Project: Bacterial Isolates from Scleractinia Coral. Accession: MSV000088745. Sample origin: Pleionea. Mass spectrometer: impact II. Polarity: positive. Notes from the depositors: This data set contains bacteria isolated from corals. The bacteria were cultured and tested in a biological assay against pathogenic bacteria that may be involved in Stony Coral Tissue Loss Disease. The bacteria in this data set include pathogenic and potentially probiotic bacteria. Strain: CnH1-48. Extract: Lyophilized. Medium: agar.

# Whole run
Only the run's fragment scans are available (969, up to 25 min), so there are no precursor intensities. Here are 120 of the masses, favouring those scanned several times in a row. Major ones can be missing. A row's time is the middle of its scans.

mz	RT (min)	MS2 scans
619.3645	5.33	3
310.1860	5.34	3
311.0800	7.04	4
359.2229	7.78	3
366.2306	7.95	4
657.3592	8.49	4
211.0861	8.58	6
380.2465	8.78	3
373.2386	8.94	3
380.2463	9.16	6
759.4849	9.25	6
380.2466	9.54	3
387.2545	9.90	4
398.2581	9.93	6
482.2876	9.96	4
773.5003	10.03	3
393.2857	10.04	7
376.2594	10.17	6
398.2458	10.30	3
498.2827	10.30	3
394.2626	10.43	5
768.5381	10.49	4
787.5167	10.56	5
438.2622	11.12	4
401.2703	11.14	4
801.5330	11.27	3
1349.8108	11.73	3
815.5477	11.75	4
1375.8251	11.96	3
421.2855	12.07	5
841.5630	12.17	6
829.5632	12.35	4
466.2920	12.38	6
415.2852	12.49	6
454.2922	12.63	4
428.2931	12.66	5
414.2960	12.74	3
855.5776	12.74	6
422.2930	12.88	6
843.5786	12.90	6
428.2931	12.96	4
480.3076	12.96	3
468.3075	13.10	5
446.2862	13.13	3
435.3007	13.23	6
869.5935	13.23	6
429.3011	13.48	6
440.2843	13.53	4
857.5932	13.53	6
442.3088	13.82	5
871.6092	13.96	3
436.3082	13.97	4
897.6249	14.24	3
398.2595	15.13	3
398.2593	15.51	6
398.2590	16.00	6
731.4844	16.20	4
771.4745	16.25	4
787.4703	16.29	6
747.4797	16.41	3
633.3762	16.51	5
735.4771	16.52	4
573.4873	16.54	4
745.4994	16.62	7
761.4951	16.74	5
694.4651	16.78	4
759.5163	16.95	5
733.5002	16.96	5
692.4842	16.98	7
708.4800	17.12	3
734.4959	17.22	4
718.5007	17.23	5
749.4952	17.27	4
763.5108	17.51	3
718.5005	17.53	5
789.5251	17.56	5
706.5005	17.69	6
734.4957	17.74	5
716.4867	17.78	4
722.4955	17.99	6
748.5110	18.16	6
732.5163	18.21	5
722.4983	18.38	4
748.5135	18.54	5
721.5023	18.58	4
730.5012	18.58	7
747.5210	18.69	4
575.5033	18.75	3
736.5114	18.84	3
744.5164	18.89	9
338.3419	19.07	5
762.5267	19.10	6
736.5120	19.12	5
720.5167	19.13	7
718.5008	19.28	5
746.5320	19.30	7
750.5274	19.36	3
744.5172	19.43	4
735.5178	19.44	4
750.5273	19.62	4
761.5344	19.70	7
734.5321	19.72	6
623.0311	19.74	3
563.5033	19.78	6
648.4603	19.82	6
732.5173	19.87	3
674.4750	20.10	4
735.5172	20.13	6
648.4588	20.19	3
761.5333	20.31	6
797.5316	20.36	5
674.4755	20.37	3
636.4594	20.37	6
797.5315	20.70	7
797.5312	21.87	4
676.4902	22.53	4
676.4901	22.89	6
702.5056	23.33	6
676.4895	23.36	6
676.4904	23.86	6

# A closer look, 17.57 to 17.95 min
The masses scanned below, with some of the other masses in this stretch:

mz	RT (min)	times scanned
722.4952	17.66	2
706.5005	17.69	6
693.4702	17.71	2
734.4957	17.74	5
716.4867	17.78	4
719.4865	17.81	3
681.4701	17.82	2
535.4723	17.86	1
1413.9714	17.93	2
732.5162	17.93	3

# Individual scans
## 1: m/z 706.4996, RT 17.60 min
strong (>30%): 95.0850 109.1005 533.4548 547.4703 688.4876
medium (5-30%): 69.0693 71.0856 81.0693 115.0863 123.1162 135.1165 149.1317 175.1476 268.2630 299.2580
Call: Precursor loses H2O to 688.4876. Fragments with one fitting formula: 149.1317 C11H17+, 135.1165 C10H15+, 123.1162 C9H15+, 115.0863 C5H11N2O+, 109.1005 C8H13+, 95.0850 C7H11+, 81.0693 C6H9+, 71.0856 C5H11+, 69.0693 C5H9+. Candidate ion formulas, none certain: C39H68N3O8+, score 0.25.

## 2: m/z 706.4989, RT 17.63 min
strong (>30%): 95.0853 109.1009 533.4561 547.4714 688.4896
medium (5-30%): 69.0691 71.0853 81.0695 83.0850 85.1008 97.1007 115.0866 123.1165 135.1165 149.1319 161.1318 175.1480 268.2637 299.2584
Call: Precursor loses H2O to 688.4896. Candidate ion formulas, none certain: C37H73NO9P+, score 0.76. If right, neutral C37H72NO9P, [M+H]+. Under C37H73NO9P+: peaks explained: 688.4896 C37H71NO8P+, 547.4714 C35H63O4+, 533.4561 C34H61O4+, 299.2584 C18H35O3+, 268.2637 C17H34NO+, 175.1480 C13H19+, 161.1318 C12H17+, 149.1319 C11H17+, 135.1165 C10H15+, 123.1165 C9H15+, 109.1009 C8H13+, 97.1007 C7H13+, 95.0853 C7H11+, 85.1008 C6H13+, 83.0850 C6H11+, 81.0695 C6H9+, 71.0853 C5H11+, 69.0691 C5H9+.

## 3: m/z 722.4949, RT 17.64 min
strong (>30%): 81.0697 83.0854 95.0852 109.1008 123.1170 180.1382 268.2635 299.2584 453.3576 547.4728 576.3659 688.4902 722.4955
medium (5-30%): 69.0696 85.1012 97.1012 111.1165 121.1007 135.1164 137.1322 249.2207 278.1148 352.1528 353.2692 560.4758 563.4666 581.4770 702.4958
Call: Ion formula probably C37H73NO10P+. Another ion of the same compound would help confirm this. Confidence 0.53.
Annotated peaks: 69.0696 C5H9+; 81.0697 C6H9+; 83.0854 C6H11+; 85.1012 C6H13+; 95.0852 C7H11+; 97.1012 C7H13+; 109.1008 C8H13+; 111.1165 C8H15+; 121.1007 C9H13+; 123.1170 C9H15+; 135.1164 C10H15+; 137.1322 C10H17+; 180.1382 C11H18NO+; 249.2207 C17H29O+; 268.2635 C17H34NO+; 278.1148 C11H21NO5P+; 299.2584 C18H35O3+; 353.2692 C21H37O4+; 453.3576 C27H49O5+; 547.4728 C35H63O4+; 563.4666 C35H63O5+; 576.3659 C29H55NO8P+; 581.4770 C35H65O6+; 722.4955 precursor

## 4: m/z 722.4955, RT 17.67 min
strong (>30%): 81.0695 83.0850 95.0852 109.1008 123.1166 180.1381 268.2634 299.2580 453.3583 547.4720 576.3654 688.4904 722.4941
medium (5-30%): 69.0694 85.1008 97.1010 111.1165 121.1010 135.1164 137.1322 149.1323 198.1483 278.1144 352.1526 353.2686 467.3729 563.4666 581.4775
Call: Precursor loses C2H8NO4P to 581.4775. Fragments with one fitting formula: 149.1323 C11H17+, 137.1322 C10H17+, 135.1164 C10H15+, 123.1166 C9H15+, 121.1010 C9H13+, 111.1165 C8H15+, 109.1008 C8H13+, 97.1010 C7H13+, 95.0852 C7H11+, 85.1008 C6H13+, 83.0850 C6H11+, 81.0695 C6H9+, 69.0694 C5H9+. Candidate ion formulas, none certain: C37H73NO10P+, score 0.34.

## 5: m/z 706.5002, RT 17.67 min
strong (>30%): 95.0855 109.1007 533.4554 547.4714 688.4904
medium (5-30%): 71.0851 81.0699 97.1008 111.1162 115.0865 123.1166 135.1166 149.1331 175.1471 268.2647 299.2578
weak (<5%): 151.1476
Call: Precursor loses H2O to 688.4904. Candidate ion formulas, none certain: C37H73NO9P+, score 0.68; C44H68NO6+, score 0.25. If right, neutral C37H72NO9P, [M+H]+. Under C37H73NO9P+: fragments: 688.4904 C37H71NO8P+, 547.4714 C35H63O4+, 533.4554 C34H61O4+, 299.2578 C18H35O3+, 268.2647 C17H34NO+, 175.1471 C13H19+, 151.1476 C11H19+, 149.1331 C11H17+, 135.1166 C10H15+, 123.1166 C9H15+, 111.1162 C8H15+, 109.1007 C8H13+, 97.1008 C7H13+, 95.0855 C7H11+, 81.0699 C6H9+, 71.0851 C5H11+.

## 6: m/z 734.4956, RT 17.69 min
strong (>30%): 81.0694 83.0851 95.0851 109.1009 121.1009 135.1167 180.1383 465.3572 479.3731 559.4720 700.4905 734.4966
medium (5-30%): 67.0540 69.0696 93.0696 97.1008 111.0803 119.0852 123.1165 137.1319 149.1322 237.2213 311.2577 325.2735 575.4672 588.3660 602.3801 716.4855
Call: Ion formula probably C38H73NO10P+. Confidence 0.77.
Annotated peaks: 67.0540 C5H7+; 69.0696 C5H9+; 81.0694 C6H9+; 83.0851 C6H11+; 93.0696 C7H9+; 95.0851 C7H11+; 97.1008 C7H13+; 109.1009 C8H13+; 111.0803 C7H11O+; 119.0852 C9H11+; 121.1009 C9H13+; 123.1165 C9H15+; 135.1167 C10H15+; 137.1319 C10H17+; 149.1322 C11H17+; 180.1383 C11H18NO+; 237.2213 C16H29O+; 311.2577 C19H35O3+; 325.2735 C20H37O3+; 465.3572 C28H49O5+; 479.3731 C29H51O5+; 559.4720 C36H63O4+; 575.4672 C36H63O5+; 588.3660 C30H55NO8P+; 602.3801 C31H57NO8P+; 716.4855 C38H71NO9P+ loss of H2O; 734.4966 precursor

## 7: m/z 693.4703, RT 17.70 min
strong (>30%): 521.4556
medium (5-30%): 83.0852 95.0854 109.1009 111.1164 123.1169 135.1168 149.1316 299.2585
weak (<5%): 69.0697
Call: C36H70O10P+; most likely C36H69O10P as [M+H]+. No structure assigned. Confidence 0.98. Class: Glycerophospholipids.
Annotated peaks: 69.0697 C5H9+; 83.0852 C6H11+; 95.0854 C7H11+; 109.1009 C8H13+; 111.1164 C8H15+; 123.1169 C9H15+; 135.1168 C10H15+; 149.1316 C11H17+; 299.2585 C18H35O3+; 521.4556 C33H61O4+

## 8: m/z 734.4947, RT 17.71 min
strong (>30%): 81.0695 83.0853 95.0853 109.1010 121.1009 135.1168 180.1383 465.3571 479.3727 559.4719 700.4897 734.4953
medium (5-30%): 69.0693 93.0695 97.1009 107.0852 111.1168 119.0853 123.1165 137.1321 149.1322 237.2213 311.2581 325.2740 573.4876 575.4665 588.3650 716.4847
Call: Ion formula probably C38H73NO10P+. Confidence 0.77.
Annotated peaks: 69.0693 C5H9+; 81.0695 C6H9+; 83.0853 C6H11+; 93.0695 C7H9+; 95.0853 C7H11+; 97.1009 C7H13+; 107.0852 C8H11+; 109.1010 C8H13+; 111.1168 C8H15+; 119.0853 C9H11+; 121.1009 C9H13+; 123.1165 C9H15+; 135.1168 C10H15+; 137.1321 C10H17+; 149.1322 C11H17+; 180.1383 C11H18NO+; 237.2213 C16H29O+; 311.2581 C19H35O3+; 325.2740 C20H37O3+; 465.3571 C28H49O5+; 479.3727 C29H51O5+; 559.4719 C36H63O4+; 573.4876 C37H65O4+; 575.4665 C36H63O5+; 588.3650 C30H55NO8P+; 716.4847 C38H71NO9P+ loss of H2O; 734.4953 precursor

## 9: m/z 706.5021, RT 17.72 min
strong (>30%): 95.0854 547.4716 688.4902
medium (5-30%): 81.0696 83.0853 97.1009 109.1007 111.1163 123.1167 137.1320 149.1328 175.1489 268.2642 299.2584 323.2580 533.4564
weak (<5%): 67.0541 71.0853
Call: Ion formula probably C39H73NNaO6S+. Another ion of the same compound would help confirm this. Confidence 0.64.
Annotated peaks: 67.0541 C5H7+; 71.0853 C5H11+; 81.0696 C6H9+; 83.0853 C6H11+; 95.0854 C7H11+; 97.1009 C7H13+; 109.1007 C8H13+; 111.1163 C8H15+; 123.1167 C9H15+; 137.1320 C10H17+; 149.1328 C11H17+; 175.1489 C13H19+; 268.2642 C17H34NO+; 299.2584 C18H35O3+; 323.2580 C20H35O3+; 688.4902 C39H71NNaO5S+ loss of H2O

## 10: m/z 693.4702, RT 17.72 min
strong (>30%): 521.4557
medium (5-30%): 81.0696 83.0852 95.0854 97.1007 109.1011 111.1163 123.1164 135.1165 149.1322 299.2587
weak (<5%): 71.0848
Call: C36H70O10P+; most likely C36H69O10P as [M+H]+. No structure assigned. Confidence 0.97. Class: Glycerophospholipids.
Annotated peaks: 71.0848 C5H11+; 81.0696 C6H9+; 83.0852 C6H11+; 95.0854 C7H11+; 97.1007 C7H13+; 109.1011 C8H13+; 111.1163 C8H15+; 123.1164 C9H15+; 135.1165 C10H15+; 149.1322 C11H17+; 299.2587 C18H35O3+; 521.4557 C33H61O4+

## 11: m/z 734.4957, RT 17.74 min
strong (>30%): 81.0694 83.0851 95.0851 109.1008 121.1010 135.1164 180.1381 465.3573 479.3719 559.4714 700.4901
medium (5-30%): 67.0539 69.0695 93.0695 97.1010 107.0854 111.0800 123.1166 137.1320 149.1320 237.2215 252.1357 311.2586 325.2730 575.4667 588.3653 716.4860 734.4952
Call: Ion formula probably C38H73NO10P+. Confidence 0.77.
Annotated peaks: 67.0539 C5H7+; 69.0695 C5H9+; 81.0694 C6H9+; 83.0851 C6H11+; 93.0695 C7H9+; 95.0851 C7H11+; 97.1010 C7H13+; 107.0854 C8H11+; 109.1008 C8H13+; 111.0800 C7H11O+; 121.1010 C9H13+; 123.1166 C9H15+; 135.1164 C10H15+; 137.1320 C10H17+; 149.1320 C11H17+; 180.1381 C11H18NO+; 237.2215 C16H29O+; 252.1357 C10H23NO4P+; 311.2586 C19H35O3+; 325.2730 C20H37O3+; 465.3573 C28H49O5+; 479.3719 C29H51O5+; 559.4714 C36H63O4+; 575.4667 C36H63O5+; 588.3653 C30H55NO8P+; 716.4860 C38H71NO9P+ loss of H2O; 734.4952 precursor

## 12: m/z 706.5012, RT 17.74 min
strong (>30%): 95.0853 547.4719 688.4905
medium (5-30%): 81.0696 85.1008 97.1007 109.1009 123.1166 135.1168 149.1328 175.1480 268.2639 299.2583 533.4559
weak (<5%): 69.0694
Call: Ion formula probably C39H73NNaO6S+. Another ion of the same compound would help confirm this. Confidence 0.54.
Annotated peaks: 69.0694 C5H9+; 81.0696 C6H9+; 85.1008 C6H13+; 95.0853 C7H11+; 97.1007 C7H13+; 109.1009 C8H13+; 123.1166 C9H15+; 135.1168 C10H15+; 149.1328 C11H17+; 175.1480 C13H19+; 268.2639 C17H34NO+; 299.2583 C18H35O3+; 688.4905 C39H71NNaO5S+ loss of H2O

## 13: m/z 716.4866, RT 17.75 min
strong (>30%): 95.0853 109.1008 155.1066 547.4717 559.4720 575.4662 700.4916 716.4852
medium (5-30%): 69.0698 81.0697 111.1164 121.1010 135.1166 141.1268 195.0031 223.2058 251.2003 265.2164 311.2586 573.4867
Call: Ion formula probably C38H71NO9P+. Confidence 0.76.
Annotated peaks: 69.0698 C5H9+; 81.0697 C6H9+; 95.0853 C7H11+; 109.1008 C8H13+; 111.1164 C8H15+; 121.1010 C9H13+; 135.1166 C10H15+; 141.1268 C9H17O+; 155.1066 C9H15O2+; 223.2058 C15H27O+; 251.2003 C16H27O2+; 265.2164 C17H29O2+; 311.2586 C19H35O3+; 547.4717 C35H63O4+; 559.4720 C36H63O4+; 573.4867 C37H65O4+; 575.4662 C36H63O5+; 716.4852 precursor

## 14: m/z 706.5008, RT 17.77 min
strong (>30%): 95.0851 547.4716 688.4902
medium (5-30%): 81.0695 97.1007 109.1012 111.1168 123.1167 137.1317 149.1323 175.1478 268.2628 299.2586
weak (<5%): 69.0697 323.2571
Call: Precursor loses H2O to 688.4902. Candidate ion formulas, none certain: C37H73NO9P+, score 0.75; C44H68NO6+, score 0.22. If right, neutral C37H72NO9P, [M+H]+. Under C37H73NO9P+: fragments: 688.4902 C37H71NO8P+, 547.4716 C35H63O4+, 323.2571 C20H35O3+, 299.2586 C18H35O3+, 268.2628 C17H34NO+, 175.1478 C13H19+, 149.1323 C11H17+, 137.1317 C10H17+, 123.1167 C9H15+, 111.1168 C8H15+, 109.1012 C8H13+, 97.1007 C7H13+, 95.0851 C7H11+, 81.0695 C6H9+, 69.0697 C5H9+.

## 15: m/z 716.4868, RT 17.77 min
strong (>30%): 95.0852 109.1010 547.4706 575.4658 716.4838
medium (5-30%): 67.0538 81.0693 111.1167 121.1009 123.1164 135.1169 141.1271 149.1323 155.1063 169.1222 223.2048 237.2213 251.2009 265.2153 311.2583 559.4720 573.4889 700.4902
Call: Ion formula probably C38H71NO9P+. Confidence 0.76.
Annotated peaks: 67.0538 C5H7+; 81.0693 C6H9+; 95.0852 C7H11+; 109.1010 C8H13+; 111.1167 C8H15+; 121.1009 C9H13+; 123.1164 C9H15+; 135.1169 C10H15+; 141.1271 C9H17O+; 149.1323 C11H17+; 155.1063 C9H15O2+; 169.1222 C10H17O2+; 223.2048 C15H27O+; 237.2213 C16H29O+; 251.2009 C16H27O2+; 265.2153 C17H29O2+; 311.2583 C19H35O3+; 547.4706 C35H63O4+; 559.4720 C36H63O4+; 573.4889 C37H65O4+; 575.4658 C36H63O5+; 716.4838 precursor

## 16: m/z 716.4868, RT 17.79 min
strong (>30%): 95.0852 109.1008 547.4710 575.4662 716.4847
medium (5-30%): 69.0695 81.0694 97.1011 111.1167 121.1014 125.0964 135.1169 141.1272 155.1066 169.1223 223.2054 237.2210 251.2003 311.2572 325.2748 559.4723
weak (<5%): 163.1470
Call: Ion formula probably C38H71NO9P+. Confidence 0.76.
Annotated peaks: 69.0695 C5H9+; 81.0694 C6H9+; 95.0852 C7H11+; 97.1011 C7H13+; 109.1008 C8H13+; 111.1167 C8H15+; 121.1014 C9H13+; 125.0964 C8H13O+; 135.1169 C10H15+; 141.1272 C9H17O+; 155.1066 C9H15O2+; 163.1470 C12H19+; 169.1223 C10H17O2+; 223.2054 C15H27O+; 237.2210 C16H29O+; 251.2003 C16H27O2+; 311.2572 C19H35O3+; 325.2748 C20H37O3+; 547.4710 C35H63O4+; 559.4723 C36H63O4+; 575.4662 C36H63O5+; 716.4847 precursor

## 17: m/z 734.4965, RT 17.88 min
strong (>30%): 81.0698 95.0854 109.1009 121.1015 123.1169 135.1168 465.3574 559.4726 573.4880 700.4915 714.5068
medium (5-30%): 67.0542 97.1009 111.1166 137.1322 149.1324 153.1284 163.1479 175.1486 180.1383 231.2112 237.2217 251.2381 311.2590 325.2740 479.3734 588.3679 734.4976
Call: A weak lead: PS 32:1, C38H72NO10P, [M+H]+. Confidence 0.69.
Annotated peaks: 67.0542 C5H7+; 81.0698 C6H9+; 95.0854 C7H11+; 97.1009 C7H13+; 109.1009 C8H13+; 111.1166 C8H15+; 121.1015 C9H13+; 123.1169 C9H15+; 135.1168 C10H15+; 137.1322 C10H17+; 149.1324 C11H17+; 163.1479 C12H19+; 175.1486 C13H19+; 180.1383 C11H18NO+; 231.2112 C17H27+; 237.2217 C16H29O+; 251.2381 C17H31O+; 311.2590 C19H35O3+; 325.2740 C20H37O3+; 465.3574 C28H49O5+; 479.3734 C29H51O5+; 559.4726 C36H63O4+; 573.4880 C37H65O4+; 588.3679 C30H55NO8P+; 734.4976 precursor

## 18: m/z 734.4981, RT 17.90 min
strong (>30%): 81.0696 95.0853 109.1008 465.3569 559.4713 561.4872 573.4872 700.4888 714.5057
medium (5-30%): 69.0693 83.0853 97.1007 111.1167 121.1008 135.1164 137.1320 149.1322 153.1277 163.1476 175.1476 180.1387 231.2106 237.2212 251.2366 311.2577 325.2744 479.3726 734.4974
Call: A weak lead: PS 32:1, C38H72NO10P, [M+H]+. Confidence 0.69.
Annotated peaks: 69.0693 C5H9+; 81.0696 C6H9+; 83.0853 C6H11+; 95.0853 C7H11+; 97.1007 C7H13+; 109.1008 C8H13+; 111.1167 C8H15+; 121.1008 C9H13+; 135.1164 C10H15+; 137.1320 C10H17+; 149.1322 C11H17+; 153.1277 C10H17O+; 163.1476 C12H19+; 175.1476 C13H19+; 180.1387 C11H18NO+; 231.2106 C17H27+; 237.2212 C16H29O+; 251.2366 C17H31O+; 311.2577 C19H35O3+; 325.2744 C20H37O3+; 465.3569 C28H49O5+; 479.3726 C29H51O5+; 559.4713 C36H63O4+; 561.4872 C36H65O4+; 573.4872 C37H65O4+; 734.4974 precursor

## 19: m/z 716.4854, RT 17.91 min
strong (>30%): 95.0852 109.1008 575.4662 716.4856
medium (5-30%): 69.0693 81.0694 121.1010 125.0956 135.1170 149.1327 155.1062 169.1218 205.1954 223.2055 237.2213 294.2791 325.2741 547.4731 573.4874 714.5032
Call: Appears at about the same time as scan 17, and the two masses fit one molecule, C38H72NO10P, as [M+H]+ there and [M+H-H2O]+ here. The ion is then C38H71NO9P+.
Annotated peaks: 69.0693 C5H9+; 81.0694 C6H9+; 95.0852 C7H11+; 109.1008 C8H13+; 121.1010 C9H13+; 125.0956 C8H13O+; 135.1170 C10H15+; 149.1327 C11H17+; 155.1062 C9H15O2+; 169.1218 C10H17O2+; 205.1954 C15H25+; 223.2055 C15H27O+; 237.2213 C16H29O+; 294.2791 C19H36NO+; 325.2741 C20H37O3+; 547.4731 C35H63O4+; 573.4874 C37H65O4+; 575.4662 C36H63O5+; 716.4856 precursor

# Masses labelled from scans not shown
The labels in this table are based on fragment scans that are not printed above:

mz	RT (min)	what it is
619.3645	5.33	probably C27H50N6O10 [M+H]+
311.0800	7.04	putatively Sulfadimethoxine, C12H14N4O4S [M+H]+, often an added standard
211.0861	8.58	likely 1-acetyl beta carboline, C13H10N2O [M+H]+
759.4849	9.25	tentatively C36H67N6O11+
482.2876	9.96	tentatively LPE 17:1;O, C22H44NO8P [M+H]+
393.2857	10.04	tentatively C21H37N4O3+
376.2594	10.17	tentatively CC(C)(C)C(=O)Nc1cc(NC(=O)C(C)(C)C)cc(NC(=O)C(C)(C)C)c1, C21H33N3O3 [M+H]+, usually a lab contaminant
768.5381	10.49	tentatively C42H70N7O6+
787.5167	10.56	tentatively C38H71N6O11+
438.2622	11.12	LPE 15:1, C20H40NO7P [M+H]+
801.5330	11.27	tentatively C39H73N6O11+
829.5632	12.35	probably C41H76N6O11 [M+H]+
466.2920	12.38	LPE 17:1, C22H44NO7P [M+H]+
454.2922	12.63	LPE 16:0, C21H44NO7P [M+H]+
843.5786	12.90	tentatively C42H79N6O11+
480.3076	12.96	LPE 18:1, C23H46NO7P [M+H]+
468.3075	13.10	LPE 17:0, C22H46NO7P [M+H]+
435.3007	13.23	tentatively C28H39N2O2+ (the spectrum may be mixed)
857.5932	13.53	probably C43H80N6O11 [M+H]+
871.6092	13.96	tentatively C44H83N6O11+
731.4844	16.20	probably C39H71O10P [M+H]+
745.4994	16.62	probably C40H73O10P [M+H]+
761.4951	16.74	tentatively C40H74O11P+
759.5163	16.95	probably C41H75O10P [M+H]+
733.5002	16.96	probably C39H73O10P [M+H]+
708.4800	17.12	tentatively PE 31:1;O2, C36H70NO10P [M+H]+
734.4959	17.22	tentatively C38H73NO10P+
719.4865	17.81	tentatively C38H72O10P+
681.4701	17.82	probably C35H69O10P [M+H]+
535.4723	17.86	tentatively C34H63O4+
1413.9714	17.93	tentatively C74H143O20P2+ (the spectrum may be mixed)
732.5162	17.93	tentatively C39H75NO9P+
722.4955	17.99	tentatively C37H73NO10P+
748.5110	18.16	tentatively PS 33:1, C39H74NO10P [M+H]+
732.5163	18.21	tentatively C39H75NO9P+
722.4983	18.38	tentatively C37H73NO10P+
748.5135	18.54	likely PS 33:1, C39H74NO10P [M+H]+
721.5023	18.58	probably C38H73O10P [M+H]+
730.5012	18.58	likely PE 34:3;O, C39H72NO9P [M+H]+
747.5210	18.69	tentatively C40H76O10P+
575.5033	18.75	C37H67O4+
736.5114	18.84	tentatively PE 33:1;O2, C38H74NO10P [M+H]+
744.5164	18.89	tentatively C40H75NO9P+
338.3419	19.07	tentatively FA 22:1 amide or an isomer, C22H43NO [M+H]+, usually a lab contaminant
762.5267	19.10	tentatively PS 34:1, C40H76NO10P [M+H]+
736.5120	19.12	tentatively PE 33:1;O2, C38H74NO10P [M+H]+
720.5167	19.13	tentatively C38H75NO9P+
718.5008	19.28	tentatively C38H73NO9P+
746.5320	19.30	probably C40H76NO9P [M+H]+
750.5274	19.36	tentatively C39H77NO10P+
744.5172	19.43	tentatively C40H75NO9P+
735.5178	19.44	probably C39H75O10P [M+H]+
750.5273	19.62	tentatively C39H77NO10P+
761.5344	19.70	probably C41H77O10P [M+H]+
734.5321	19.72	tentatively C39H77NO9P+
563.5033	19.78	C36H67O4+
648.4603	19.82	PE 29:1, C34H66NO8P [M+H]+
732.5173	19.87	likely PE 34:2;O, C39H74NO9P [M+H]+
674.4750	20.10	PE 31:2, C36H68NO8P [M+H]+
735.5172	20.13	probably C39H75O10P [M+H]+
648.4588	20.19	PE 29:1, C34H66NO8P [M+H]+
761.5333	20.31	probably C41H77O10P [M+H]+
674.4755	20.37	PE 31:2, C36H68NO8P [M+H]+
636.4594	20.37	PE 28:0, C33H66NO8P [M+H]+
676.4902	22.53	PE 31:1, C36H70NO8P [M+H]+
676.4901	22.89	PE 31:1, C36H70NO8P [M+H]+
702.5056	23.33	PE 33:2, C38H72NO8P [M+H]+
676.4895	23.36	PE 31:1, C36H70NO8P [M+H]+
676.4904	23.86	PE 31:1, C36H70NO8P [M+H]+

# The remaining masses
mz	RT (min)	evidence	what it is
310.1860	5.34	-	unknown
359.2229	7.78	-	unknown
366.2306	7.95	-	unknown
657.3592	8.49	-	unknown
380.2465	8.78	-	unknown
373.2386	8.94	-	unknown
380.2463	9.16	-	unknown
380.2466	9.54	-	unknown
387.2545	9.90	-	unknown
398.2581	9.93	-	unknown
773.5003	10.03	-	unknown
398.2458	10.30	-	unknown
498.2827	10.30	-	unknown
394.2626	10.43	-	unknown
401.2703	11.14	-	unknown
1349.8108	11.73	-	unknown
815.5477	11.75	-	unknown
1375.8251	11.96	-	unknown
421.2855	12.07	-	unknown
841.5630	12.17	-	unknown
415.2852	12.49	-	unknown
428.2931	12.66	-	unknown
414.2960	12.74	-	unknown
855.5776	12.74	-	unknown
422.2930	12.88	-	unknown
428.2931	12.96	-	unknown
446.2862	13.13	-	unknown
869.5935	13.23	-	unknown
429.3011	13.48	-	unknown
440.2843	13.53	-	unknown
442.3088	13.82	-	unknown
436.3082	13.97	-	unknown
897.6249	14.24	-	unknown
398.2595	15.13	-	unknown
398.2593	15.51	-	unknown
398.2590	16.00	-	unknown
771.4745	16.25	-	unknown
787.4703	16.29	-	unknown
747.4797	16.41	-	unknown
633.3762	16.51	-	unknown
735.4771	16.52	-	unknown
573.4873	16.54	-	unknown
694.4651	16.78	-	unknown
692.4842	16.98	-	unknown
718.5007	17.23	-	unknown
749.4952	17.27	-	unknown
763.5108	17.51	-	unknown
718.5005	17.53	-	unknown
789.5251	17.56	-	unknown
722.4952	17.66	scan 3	tentatively C37H73NO10P+
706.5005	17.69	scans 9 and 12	tentatively C39H73NNaO6S+
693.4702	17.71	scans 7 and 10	probably C36H69O10P [M+H]+
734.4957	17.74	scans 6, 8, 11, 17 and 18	tentatively PS 32:1, C38H72NO10P [M+H]+
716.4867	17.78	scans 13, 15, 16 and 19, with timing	probably [M+H-H2O]+ of the molecule that gives 734.4957 (tentatively PS 32:1)
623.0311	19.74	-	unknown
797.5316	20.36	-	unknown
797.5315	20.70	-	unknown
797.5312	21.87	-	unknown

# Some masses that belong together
- At 17.74 min, 2 masses probably come from one molecule, tentatively PS 32:1 (C38H72NO10P): 734.4957 [M+H]+ and 716.4867 [M+H-H2O]+.